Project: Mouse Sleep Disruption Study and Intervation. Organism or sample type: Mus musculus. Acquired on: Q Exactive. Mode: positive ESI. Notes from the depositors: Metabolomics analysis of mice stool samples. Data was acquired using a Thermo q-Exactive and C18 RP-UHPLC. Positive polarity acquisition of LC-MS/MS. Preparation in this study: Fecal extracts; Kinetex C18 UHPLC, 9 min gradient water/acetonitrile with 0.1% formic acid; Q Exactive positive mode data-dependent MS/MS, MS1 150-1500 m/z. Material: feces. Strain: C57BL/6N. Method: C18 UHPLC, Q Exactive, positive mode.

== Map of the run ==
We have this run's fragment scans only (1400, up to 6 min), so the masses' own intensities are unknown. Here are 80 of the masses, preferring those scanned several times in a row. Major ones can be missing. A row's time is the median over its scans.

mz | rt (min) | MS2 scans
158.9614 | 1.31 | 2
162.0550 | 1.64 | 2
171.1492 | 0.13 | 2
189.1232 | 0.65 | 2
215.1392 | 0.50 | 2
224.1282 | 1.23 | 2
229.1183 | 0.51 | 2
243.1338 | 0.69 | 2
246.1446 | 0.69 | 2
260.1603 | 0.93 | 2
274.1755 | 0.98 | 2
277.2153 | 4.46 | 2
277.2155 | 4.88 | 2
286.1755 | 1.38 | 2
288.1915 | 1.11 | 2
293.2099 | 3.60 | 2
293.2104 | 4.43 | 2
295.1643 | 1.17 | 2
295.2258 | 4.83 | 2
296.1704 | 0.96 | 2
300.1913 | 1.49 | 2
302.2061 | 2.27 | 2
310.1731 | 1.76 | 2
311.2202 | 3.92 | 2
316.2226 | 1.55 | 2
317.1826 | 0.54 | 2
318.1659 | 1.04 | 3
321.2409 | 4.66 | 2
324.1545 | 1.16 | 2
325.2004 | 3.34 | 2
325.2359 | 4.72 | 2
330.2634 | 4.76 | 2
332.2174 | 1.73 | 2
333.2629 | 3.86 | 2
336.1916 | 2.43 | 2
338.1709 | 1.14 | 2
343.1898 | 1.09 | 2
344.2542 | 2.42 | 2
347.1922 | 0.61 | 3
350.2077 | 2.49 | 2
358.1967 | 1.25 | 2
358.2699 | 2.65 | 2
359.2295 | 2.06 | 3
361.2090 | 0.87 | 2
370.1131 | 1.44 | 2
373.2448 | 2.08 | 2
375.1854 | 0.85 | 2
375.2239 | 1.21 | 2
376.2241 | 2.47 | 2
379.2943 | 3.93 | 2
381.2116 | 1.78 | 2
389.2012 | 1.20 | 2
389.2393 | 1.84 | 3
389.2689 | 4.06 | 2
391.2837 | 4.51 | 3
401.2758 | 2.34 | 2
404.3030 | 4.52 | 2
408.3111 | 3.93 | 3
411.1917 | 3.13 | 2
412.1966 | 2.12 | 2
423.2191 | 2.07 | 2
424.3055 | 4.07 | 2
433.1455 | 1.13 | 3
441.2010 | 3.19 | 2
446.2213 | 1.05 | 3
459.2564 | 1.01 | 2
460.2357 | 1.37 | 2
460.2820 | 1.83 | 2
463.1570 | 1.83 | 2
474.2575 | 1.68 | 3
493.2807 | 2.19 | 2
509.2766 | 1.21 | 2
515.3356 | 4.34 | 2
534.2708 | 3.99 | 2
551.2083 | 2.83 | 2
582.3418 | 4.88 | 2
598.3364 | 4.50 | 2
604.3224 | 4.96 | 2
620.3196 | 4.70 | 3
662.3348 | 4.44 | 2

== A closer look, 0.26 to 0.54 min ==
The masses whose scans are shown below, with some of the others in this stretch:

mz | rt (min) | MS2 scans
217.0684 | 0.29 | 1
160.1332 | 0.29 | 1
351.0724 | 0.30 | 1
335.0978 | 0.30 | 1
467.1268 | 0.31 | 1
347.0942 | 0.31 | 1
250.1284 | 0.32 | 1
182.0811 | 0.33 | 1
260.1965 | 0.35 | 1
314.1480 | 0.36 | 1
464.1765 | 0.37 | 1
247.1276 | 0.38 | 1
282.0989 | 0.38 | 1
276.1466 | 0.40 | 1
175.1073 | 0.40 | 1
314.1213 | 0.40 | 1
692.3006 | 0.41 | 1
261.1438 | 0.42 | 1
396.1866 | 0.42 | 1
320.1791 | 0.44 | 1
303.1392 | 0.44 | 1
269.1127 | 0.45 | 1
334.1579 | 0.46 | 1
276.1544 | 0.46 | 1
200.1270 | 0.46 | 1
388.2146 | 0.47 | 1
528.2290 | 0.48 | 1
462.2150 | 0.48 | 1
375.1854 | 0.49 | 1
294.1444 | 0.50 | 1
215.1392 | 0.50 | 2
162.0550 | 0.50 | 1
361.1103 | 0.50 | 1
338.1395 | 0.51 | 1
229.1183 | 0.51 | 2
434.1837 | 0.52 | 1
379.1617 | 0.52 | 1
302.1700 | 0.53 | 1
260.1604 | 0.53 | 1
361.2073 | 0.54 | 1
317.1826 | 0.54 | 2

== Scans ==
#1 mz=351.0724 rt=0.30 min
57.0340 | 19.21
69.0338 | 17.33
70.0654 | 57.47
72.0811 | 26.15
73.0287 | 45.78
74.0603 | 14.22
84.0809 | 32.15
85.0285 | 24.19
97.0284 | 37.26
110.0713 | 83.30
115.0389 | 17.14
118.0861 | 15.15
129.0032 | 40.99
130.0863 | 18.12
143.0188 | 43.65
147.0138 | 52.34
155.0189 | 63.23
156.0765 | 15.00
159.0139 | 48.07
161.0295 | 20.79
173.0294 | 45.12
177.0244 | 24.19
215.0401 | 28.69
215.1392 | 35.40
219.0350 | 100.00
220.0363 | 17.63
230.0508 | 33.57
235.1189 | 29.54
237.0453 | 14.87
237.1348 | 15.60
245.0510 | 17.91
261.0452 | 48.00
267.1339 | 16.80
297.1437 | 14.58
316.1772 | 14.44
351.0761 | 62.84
Low-mass fragments fit 118.0861 C5H12NO2+, 115.0389 C5H7O3+, 85.0285 C4H5O2+, 84.0809 C5H10N+, 74.0603 C3H8NO+, 73.0287 C3H5O2+, 72.0811 C4H10N+, 70.0654 C4H8N+, 57.0340 C3H5O+. Candidate ion formulas, none certain: C11H21ClN2NaO5S+ 0.17.

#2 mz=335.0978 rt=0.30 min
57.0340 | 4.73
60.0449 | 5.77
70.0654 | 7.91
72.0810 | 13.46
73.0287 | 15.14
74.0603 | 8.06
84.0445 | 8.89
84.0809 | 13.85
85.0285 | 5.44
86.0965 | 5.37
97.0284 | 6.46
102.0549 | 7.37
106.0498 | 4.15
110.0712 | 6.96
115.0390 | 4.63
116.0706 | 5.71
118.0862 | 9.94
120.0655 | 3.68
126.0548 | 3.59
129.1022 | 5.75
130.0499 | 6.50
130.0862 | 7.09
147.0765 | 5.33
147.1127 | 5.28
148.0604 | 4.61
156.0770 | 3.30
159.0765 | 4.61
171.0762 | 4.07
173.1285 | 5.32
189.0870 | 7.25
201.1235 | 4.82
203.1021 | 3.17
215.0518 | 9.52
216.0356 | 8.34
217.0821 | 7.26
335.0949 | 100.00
Low-mass fragments fit 130.0499 C5H8NO3+, 120.0655 C4H10NO3+, 118.0862 C5H12NO2+, 116.0706 C5H10NO2+, 115.0390 C5H7O3+, 106.0498 C3H8NO3+, 102.0549 C4H8NO2+, 86.0965 C5H12N+, 85.0285 C4H5O2+, 84.0809 C5H10N+, 84.0445 C4H6NO+, 74.0603 C3H8NO+, 73.0287 C3H5O2+, 72.0810 C4H10N+, 70.0654 C4H8N+, 60.0449 C2H6NO+, 57.0340 C3H5O+. Candidate ion formulas, none certain: C10H21N2NaO7P+ 0.32.

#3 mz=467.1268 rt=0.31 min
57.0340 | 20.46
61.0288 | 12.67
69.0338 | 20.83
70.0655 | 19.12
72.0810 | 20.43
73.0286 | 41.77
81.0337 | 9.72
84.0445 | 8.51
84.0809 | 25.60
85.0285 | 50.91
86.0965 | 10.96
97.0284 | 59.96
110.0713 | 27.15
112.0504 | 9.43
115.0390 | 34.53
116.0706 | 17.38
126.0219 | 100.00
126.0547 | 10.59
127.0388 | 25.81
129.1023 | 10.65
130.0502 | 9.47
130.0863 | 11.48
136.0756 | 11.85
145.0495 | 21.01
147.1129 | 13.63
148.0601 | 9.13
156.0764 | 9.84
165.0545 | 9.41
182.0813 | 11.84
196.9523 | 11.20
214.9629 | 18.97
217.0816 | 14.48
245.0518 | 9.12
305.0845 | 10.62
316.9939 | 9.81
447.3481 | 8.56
Low-mass fragments fit 130.0502 C5H8NO3+, 116.0706 C5H10NO2+, 115.0390 C5H7O3+, 86.0965 C5H12N+, 85.0285 C4H5O2+, 84.0809 C5H10N+, 84.0445 C4H6NO+, 73.0286 C3H5O2+, 72.0810 C4H10N+, 70.0655 C4H8N+, 61.0288 C2H5O2+, 57.0340 C3H5O+.

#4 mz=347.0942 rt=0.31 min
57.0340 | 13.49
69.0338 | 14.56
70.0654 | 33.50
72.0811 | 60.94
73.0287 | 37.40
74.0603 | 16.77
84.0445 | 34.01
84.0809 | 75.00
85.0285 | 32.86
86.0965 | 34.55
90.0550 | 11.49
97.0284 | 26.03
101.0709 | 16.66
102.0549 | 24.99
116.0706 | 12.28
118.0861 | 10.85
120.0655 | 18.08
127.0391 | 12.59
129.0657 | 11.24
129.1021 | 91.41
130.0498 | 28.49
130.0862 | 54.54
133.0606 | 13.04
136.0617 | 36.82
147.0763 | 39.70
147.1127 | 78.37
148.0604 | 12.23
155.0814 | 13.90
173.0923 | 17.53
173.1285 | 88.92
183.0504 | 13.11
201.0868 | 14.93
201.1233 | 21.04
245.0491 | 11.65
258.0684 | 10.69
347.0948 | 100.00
Low-mass fragments fit 130.0498 C5H8NO3+, 120.0655 C4H10NO3+, 118.0861 C5H12NO2+, 116.0706 C5H10NO2+, 102.0549 C4H8NO2+, 101.0709 C4H9N2O+, 90.0550 C3H8NO2+, 86.0965 C5H12N+, 85.0285 C4H5O2+, 84.0809 C5H10N+, 84.0445 C4H6NO+, 74.0603 C3H8NO+, 73.0287 C3H5O2+, 72.0811 C4H10N+, 70.0654 C4H8N+, 57.0340 C3H5O+.

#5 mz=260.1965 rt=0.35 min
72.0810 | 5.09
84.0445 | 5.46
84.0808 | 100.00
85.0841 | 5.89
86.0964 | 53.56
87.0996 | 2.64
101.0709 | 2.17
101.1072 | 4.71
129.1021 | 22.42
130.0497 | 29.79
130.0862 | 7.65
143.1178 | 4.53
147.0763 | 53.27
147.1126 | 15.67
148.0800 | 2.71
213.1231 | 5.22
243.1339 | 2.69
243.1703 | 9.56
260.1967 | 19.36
Likely formula C12H25N3O3 ([M+H]+, ion C12H26N3O3+). Confidence 0.99. Class: Carboxylic acids and derivatives.
Peak formulas, by exact mass: 72.0810 C4H10N+; 84.0445 C4H6NO+; 84.0808 C5H10N+; 86.0964 C5H12N+; 101.1072 C5H13N2+; 129.1021 C6H13N2O+; 130.0497 C5H8NO3+; 130.0862 C6H12NO2+; 143.1178 C7H15N2O+; 147.0763 C5H11N2O3+; 147.1126 C6H15N2O2+; 243.1703 C12H23N2O3+; 260.1967 C12H26N3O3+ precursor
Ranked candidates for C12H25N3O3 [M+H]+: Lysyl-Isoleucine, CCC(C)C(NC(=O)C(N)CCCCN)C(=O)O: 9%; isoleucyl-lysine, CCC(C)C(N)C(=O)NC(CCCCN)C(=O)O: 5%; H-Lys-Leu-OH, CC(C)CC(NC(=O)C(N)CCCCN)C(=O)O: 5%; 6-amino-2-(2-aminohexanoylamino)hexanoic acid, CCCCC(N)C(=O)NC(CCCCN)C(=O)O: 3%; something else: 78%

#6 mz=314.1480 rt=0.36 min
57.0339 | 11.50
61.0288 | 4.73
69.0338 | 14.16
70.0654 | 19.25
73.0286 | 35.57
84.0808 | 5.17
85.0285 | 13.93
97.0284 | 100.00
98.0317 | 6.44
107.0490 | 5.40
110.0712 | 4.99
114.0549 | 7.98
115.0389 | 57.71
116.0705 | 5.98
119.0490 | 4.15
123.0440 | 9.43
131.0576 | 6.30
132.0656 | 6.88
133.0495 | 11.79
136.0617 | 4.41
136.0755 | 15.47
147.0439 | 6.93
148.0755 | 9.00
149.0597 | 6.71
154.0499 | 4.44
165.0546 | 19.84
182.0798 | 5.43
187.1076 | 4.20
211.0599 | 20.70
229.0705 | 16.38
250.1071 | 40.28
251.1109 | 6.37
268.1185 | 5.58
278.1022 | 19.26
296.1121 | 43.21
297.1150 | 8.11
Low-mass fragments fit 132.0656 C5H10NO3+, 116.0705 C5H10NO2+, 115.0389 C5H7O3+, 114.0549 C5H8NO2+, 85.0285 C4H5O2+, 84.0808 C5H10N+, 73.0286 C3H5O2+, 70.0654 C4H8N+, 57.0339 C3H5O+.

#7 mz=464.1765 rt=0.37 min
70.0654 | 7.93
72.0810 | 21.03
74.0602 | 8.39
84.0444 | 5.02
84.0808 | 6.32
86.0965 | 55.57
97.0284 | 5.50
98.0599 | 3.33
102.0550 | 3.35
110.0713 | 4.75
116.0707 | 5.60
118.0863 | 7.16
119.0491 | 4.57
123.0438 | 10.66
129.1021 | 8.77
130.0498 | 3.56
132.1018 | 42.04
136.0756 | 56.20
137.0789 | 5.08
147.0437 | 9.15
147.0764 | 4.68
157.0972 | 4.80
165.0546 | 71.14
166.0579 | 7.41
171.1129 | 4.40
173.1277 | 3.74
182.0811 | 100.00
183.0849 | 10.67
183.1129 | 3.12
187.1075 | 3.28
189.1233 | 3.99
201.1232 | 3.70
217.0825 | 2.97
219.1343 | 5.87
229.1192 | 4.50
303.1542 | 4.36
Tentative composition C19H30NO12+. This ion alone may not settle the call. Confidence 0.54.
Peak formulas, by exact mass: 70.0654 C4H8N+; 72.0810 C4H10N+; 74.0602 C3H8NO+; 84.0444 C4H6NO+; 84.0808 C5H10N+; 86.0965 C5H12N+; 97.0284 C5H5O2+; 116.0707 C5H10NO2+; 118.0863 C5H12NO2+; 119.0491 C8H7O+; 123.0438 C7H7O2+; 132.1018 C6H14NO2+; 136.0756 C8H10NO+; 147.0437 C9H7O2+; 165.0546 C9H9O3+; 182.0811 C9H12NO3+

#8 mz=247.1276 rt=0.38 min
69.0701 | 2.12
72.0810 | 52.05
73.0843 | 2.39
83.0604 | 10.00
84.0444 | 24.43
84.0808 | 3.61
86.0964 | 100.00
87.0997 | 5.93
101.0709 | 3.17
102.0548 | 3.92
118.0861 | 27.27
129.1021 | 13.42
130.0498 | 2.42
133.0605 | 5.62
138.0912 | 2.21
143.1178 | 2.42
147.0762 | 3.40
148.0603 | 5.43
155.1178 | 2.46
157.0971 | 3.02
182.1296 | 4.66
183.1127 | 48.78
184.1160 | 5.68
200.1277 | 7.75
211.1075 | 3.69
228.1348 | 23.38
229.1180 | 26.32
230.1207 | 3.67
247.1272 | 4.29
Likely formula C10H18N2O5 ([M+H]+, ion C10H19N2O5+). Confidence 0.98. Class: Carboxylic acids and derivatives.
Peak formulas, by exact mass: 72.0810 C4H10N+; 83.0604 C4H7N2+; 84.0444 C4H6NO+; 86.0964 C5H12N+; 118.0861 C5H12NO2+; 129.1021 C6H13N2O+; 133.0605 C4H9N2O3+; 148.0603 C5H10NO4+; 183.1127 C9H15N2O2+; 229.1180 C10H17N2O4+; 247.1272 C10H19N2O5+ precursor
Ranked candidates for C10H18N2O5 [M+H]+: Ile-Asp, CCC(C)C(N)C(=O)NC(CC(=O)O)C(=O)O: 13%; Leu-Asp, CC(C)CC(N)C(=O)NC(CC(=O)O)C(=O)O: 11%; Asp-Ile, CCC(C)C(NC(=O)C(N)CC(=O)O)C(=O)O: 7%; something else: 69%

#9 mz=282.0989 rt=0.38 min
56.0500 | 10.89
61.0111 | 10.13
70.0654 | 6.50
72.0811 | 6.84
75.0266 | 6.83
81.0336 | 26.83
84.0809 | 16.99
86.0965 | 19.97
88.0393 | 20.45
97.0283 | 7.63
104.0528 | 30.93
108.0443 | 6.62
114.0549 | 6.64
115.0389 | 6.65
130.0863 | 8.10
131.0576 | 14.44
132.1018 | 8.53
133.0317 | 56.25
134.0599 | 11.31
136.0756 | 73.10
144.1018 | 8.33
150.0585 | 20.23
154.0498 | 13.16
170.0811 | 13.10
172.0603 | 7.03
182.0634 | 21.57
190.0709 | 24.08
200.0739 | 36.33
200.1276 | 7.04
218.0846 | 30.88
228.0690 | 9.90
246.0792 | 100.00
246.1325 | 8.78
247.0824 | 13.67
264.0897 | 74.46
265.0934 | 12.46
Likely formula C10H19NO6S ([M+H]+, ion C10H20NO6S+). Confidence 0.86.
Peak formulas, by exact mass: 56.0500 C3H6N+; 61.0111 C2H5S+; 70.0654 C4H8N+; 72.0811 C4H10N+; 75.0266 C3H7S+; 81.0336 C5H5O+; 84.0809 C5H10N+; 86.0965 C5H12N+; 88.0393 C3H6NO2+; 97.0283 C5H5O2+; 104.0528 C4H10NS+; 108.0443 C6H6NO+; 114.0549 C5H8NO2+; 115.0389 C5H7O3+; 130.0863 C6H12NO2+; 132.1018 C6H14NO2+; 133.0317 C5H9O2S+; 134.0599 C8H8NO+; 136.0756 C8H10NO+; 144.1018 C7H14NO2+; 150.0585 C5H12NO2S+; 154.0498 C7H8NO3+; 170.0811 C8H12NO3+; 172.0603 C7H10NO4+; 182.0634 C9H12NOS+; 190.0709 C7H12NO5+; 200.0739 C9H14NO2S+; 200.1276 C10H18NO3+; 218.0846 C9H16NO3S+; 228.0690 C10H14NO3S+; 246.0792 C10H16NO4S+; 264.0897 C10H18NO5S+
Ranked candidates for C10H19NO6S [M+H]+: CSCCC(NCC(=O)C(O)C(O)CO)C(=O)O: 12%; something else: 88%

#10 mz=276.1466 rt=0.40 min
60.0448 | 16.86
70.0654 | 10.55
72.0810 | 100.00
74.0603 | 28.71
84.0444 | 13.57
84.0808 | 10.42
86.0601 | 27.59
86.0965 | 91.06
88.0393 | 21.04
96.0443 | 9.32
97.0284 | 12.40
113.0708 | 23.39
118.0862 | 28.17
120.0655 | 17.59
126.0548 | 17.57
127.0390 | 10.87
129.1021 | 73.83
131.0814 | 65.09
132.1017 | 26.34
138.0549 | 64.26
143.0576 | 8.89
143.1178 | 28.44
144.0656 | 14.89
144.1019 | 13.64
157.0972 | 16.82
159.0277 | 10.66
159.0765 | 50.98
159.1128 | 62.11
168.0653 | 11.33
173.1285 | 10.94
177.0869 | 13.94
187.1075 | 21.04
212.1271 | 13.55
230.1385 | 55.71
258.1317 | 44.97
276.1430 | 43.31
Low-mass fragments fit 118.0862 C5H12NO2+, 113.0708 C5H9N2O+, 88.0393 C3H6NO2+, 86.0965 C5H12N+, 86.0601 C4H8NO+, 84.0808 C5H10N+, 84.0444 C4H6NO+, 74.0603 C3H8NO+, 72.0810 C4H10N+, 70.0654 C4H8N+, 60.0448 C2H6NO+.

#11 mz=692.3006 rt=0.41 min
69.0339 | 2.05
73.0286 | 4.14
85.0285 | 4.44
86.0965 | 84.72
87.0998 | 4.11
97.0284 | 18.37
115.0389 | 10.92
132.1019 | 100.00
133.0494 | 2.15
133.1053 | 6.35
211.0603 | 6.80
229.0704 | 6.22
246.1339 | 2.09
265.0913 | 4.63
Low-mass fragments fit 115.0389 C5H7O3+, 86.0965 C5H12N+.

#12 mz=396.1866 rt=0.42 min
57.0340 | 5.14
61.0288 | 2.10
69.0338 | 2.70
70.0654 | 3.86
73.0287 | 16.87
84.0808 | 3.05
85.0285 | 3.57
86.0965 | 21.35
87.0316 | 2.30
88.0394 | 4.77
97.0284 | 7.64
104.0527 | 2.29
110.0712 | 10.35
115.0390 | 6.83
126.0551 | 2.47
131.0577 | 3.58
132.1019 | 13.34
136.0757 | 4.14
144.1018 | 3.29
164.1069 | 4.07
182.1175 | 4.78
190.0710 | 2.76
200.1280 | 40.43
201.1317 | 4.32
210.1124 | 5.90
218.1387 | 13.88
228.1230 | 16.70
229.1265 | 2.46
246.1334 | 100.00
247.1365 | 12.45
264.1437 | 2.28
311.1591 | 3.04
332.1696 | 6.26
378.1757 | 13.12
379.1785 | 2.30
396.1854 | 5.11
Likely formula C16H29NO10 ([M+H]+, ion C16H30NO10+). Confidence 0.76.
Peak formulas, by exact mass: 57.0340 C3H5O+; 73.0287 C3H5O2+; 86.0965 C5H12N+; 88.0394 C3H6NO2+; 97.0284 C5H5O2+; 115.0390 C5H7O3+; 132.1019 C6H14NO2+; 136.0757 C8H10NO+; 164.1069 C10H14NO+; 182.1175 C10H16NO2+; 200.1280 C10H18NO3+; 210.1124 C11H16NO3+; 218.1387 C10H20NO4+; 228.1230 C11H18NO4+; 246.1334 C11H20NO5+; 332.1696 C15H26NO7+; 378.1757 C16H28NO9+; 396.1854 C16H30NO10+ precursor

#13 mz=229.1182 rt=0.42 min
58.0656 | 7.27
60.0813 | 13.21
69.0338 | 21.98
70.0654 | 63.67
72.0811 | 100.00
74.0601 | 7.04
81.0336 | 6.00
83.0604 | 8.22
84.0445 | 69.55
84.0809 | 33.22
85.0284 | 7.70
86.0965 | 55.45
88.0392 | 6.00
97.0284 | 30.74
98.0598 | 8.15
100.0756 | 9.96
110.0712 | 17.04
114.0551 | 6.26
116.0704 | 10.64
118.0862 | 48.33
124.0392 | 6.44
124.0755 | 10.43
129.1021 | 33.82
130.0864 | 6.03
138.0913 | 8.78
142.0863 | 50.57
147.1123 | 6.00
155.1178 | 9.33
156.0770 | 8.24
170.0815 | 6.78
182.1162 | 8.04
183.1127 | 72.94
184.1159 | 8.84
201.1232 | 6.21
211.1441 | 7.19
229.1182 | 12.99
Ion formula C10H17N2O4+; adduct and structure open. Confidence 0.97. Class: Carboxylic acids and derivatives. A better scan would help confirm this.
Peak formulas, by exact mass: 58.0656 C3H8N+; 60.0813 C3H10N+; 69.0338 C4H5O+; 70.0654 C4H8N+; 72.0811 C4H10N+; 74.0601 C3H8NO+; 81.0336 C5H5O+; 83.0604 C4H7N2+; 84.0445 C4H6NO+; 84.0809 C5H10N+; 85.0284 C4H5O2+; 86.0965 C5H12N+; 88.0392 C3H6NO2+; 97.0284 C5H5O2+; 98.0598 C5H8NO+; 100.0756 C5H10NO+; 114.0551 C5H8NO2+; 116.0704 C5H10NO2+; 118.0862 C5H12NO2+; 124.0392 C6H6NO2+; 124.0755 C7H10NO+; 129.1021 C6H13N2O+; 130.0864 C6H12NO2+; 138.0913 C8H12NO+; 142.0863 C7H12NO2+; 147.1123 C6H15N2O2+; 155.1178 C8H15N2O+; 170.0815 C8H12NO3+; 183.1127 C9H15N2O2+; 201.1232 C9H17N2O3+; 229.1182 C10H17N2O4+ precursor

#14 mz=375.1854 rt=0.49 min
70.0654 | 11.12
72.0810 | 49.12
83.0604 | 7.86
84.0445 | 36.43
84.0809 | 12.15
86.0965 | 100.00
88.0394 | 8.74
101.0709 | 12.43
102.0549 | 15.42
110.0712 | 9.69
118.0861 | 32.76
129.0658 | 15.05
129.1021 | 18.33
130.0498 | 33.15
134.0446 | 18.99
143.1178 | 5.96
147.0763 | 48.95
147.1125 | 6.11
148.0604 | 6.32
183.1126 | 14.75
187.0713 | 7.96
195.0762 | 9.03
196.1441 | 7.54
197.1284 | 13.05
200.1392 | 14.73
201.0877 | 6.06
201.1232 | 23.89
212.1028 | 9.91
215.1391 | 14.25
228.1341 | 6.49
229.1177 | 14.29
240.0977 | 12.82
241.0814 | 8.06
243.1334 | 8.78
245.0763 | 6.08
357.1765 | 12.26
Tentatively Leu-Asp-Gln, CC(C)CC(N)C(=O)NC(CC(=O)O)C(=O)NC(CCC(N)=O)C(=O)O or a related isomer (C15H26N4O7, [M+H]+). Confidence 0.52. Class: Polypeptides.
Peak formulas, by exact mass: 70.0654 C4H8N+; 72.0810 C4H10N+; 83.0604 C4H7N2+; 84.0445 C4H6NO+; 84.0809 C5H10N+; 86.0965 C5H12N+; 88.0394 C3H6NO2+; 101.0709 C4H9N2O+; 102.0549 C4H8NO2+; 110.0712 C5H8N3+; 118.0861 C5H12NO2+; 129.0658 C5H9N2O2+; 129.1021 C6H13N2O+; 130.0498 C5H8NO3+; 134.0446 C4H8NO4+; 143.1178 C7H15N2O+; 147.0763 C5H11N2O3+; 147.1125 C6H15N2O2+; 148.0604 C5H10NO4+; 183.1126 C9H15N2O2+; 187.0713 C7H11N2O4+; 195.0762 C9H11N2O3+; 196.1441 C10H18N3O+; 197.1284 C10H17N2O2+; 200.1392 C9H18N3O2+; 201.0877 C8H13N2O4+; 201.1232 C9H17N2O3+; 212.1028 C9H14N3O3+; 215.1391 C10H19N2O3+; 228.1341 C10H18N3O3+; 229.1177 C10H17N2O4+; 240.0977 C10H14N3O4+; 241.0814 C10H13N2O5+; 243.1334 C11H19N2O4+; 245.0763 C9H13N2O6+; 357.1765 C15H25N4O6+
Ranked candidates for C15H26N4O7 [M+H]+: Leu-Asp-Gln, CC(C)CC(N)C(=O)NC(CC(=O)O)C(=O)NC(CCC(N)=O)C(=O)O: 16%; something else: 84%

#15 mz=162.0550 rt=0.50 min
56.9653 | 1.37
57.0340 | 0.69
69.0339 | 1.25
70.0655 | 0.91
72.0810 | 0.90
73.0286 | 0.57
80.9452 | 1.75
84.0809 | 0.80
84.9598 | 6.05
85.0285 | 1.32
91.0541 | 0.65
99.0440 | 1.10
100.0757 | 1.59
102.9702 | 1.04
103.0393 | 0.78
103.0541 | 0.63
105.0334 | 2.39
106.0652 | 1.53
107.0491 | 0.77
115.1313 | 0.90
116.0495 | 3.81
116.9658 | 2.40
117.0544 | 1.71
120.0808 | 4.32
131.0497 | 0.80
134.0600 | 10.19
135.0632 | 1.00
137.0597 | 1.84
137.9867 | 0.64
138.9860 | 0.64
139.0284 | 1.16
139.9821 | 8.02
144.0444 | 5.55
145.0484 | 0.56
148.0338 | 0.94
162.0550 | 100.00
Likely formula C9H7NO2 ([M+H]+, ion C9H8NO2+).

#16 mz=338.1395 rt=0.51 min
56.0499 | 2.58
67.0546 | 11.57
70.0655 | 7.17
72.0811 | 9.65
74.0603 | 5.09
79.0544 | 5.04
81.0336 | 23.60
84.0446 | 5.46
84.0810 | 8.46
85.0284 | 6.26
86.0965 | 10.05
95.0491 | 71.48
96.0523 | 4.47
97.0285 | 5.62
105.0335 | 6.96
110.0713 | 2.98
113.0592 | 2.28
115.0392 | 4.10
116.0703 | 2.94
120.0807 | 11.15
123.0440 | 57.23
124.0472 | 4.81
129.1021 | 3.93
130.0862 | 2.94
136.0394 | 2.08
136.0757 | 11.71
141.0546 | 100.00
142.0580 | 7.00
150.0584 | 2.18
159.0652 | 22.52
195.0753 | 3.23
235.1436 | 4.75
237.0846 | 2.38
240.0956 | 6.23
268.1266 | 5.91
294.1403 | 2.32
Low-mass fragments fit 120.0807 C8H10N+, 86.0965 C5H12N+, 85.0284 C4H5O2+, 84.0810 C5H10N+, 84.0446 C4H6NO+, 79.0544 C6H7+, 74.0603 C3H8NO+, 72.0811 C4H10N+, 70.0655 C4H8N+, 67.0546 C5H7+. Candidate ion formulas, none certain: C20H20NO4+ 0.36; C17H24NO4S+ 0.08.

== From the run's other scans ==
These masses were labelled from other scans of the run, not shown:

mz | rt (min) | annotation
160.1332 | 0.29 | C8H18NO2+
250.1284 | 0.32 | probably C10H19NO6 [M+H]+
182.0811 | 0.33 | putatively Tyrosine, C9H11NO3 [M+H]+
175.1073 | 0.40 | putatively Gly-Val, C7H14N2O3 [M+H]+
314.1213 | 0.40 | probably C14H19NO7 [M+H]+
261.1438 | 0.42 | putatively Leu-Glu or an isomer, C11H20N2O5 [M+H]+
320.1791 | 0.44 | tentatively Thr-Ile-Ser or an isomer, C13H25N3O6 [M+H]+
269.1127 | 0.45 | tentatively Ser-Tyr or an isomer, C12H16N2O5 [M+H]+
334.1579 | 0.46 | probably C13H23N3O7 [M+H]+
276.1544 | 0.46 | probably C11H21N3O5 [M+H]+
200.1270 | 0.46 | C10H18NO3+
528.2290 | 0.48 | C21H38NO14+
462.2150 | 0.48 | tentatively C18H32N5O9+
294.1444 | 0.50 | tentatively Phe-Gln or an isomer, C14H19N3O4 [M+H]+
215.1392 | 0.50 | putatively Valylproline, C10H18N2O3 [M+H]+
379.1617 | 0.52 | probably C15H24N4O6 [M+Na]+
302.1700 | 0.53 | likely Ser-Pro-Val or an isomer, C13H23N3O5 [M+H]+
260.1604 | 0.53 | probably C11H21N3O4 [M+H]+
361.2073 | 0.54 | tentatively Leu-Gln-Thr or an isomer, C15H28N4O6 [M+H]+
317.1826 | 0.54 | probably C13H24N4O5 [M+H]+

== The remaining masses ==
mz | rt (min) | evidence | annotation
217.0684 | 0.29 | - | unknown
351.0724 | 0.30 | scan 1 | unknown
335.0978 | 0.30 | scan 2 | unknown
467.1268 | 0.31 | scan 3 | unknown
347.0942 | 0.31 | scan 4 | unknown
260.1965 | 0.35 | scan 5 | probably C12H25N3O3 [M+H]+
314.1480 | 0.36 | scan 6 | unknown
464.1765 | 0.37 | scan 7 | tentatively C19H30NO12+
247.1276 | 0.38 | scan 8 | probably C10H18N2O5 [M+H]+
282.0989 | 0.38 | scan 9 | probably C10H19NO6S [M+H]+
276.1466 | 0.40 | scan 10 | unknown
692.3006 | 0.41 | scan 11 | unknown
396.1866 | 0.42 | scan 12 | probably C16H29NO10 [M+H]+
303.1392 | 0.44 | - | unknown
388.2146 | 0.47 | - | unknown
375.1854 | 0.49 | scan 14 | tentatively Leu-Asp-Gln or an isomer, C15H26N4O7 [M+H]+
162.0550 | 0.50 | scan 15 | probably C9H7NO2 [M+H]+
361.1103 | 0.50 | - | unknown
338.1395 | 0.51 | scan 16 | unknown
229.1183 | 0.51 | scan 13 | probably C10H17N2O4+
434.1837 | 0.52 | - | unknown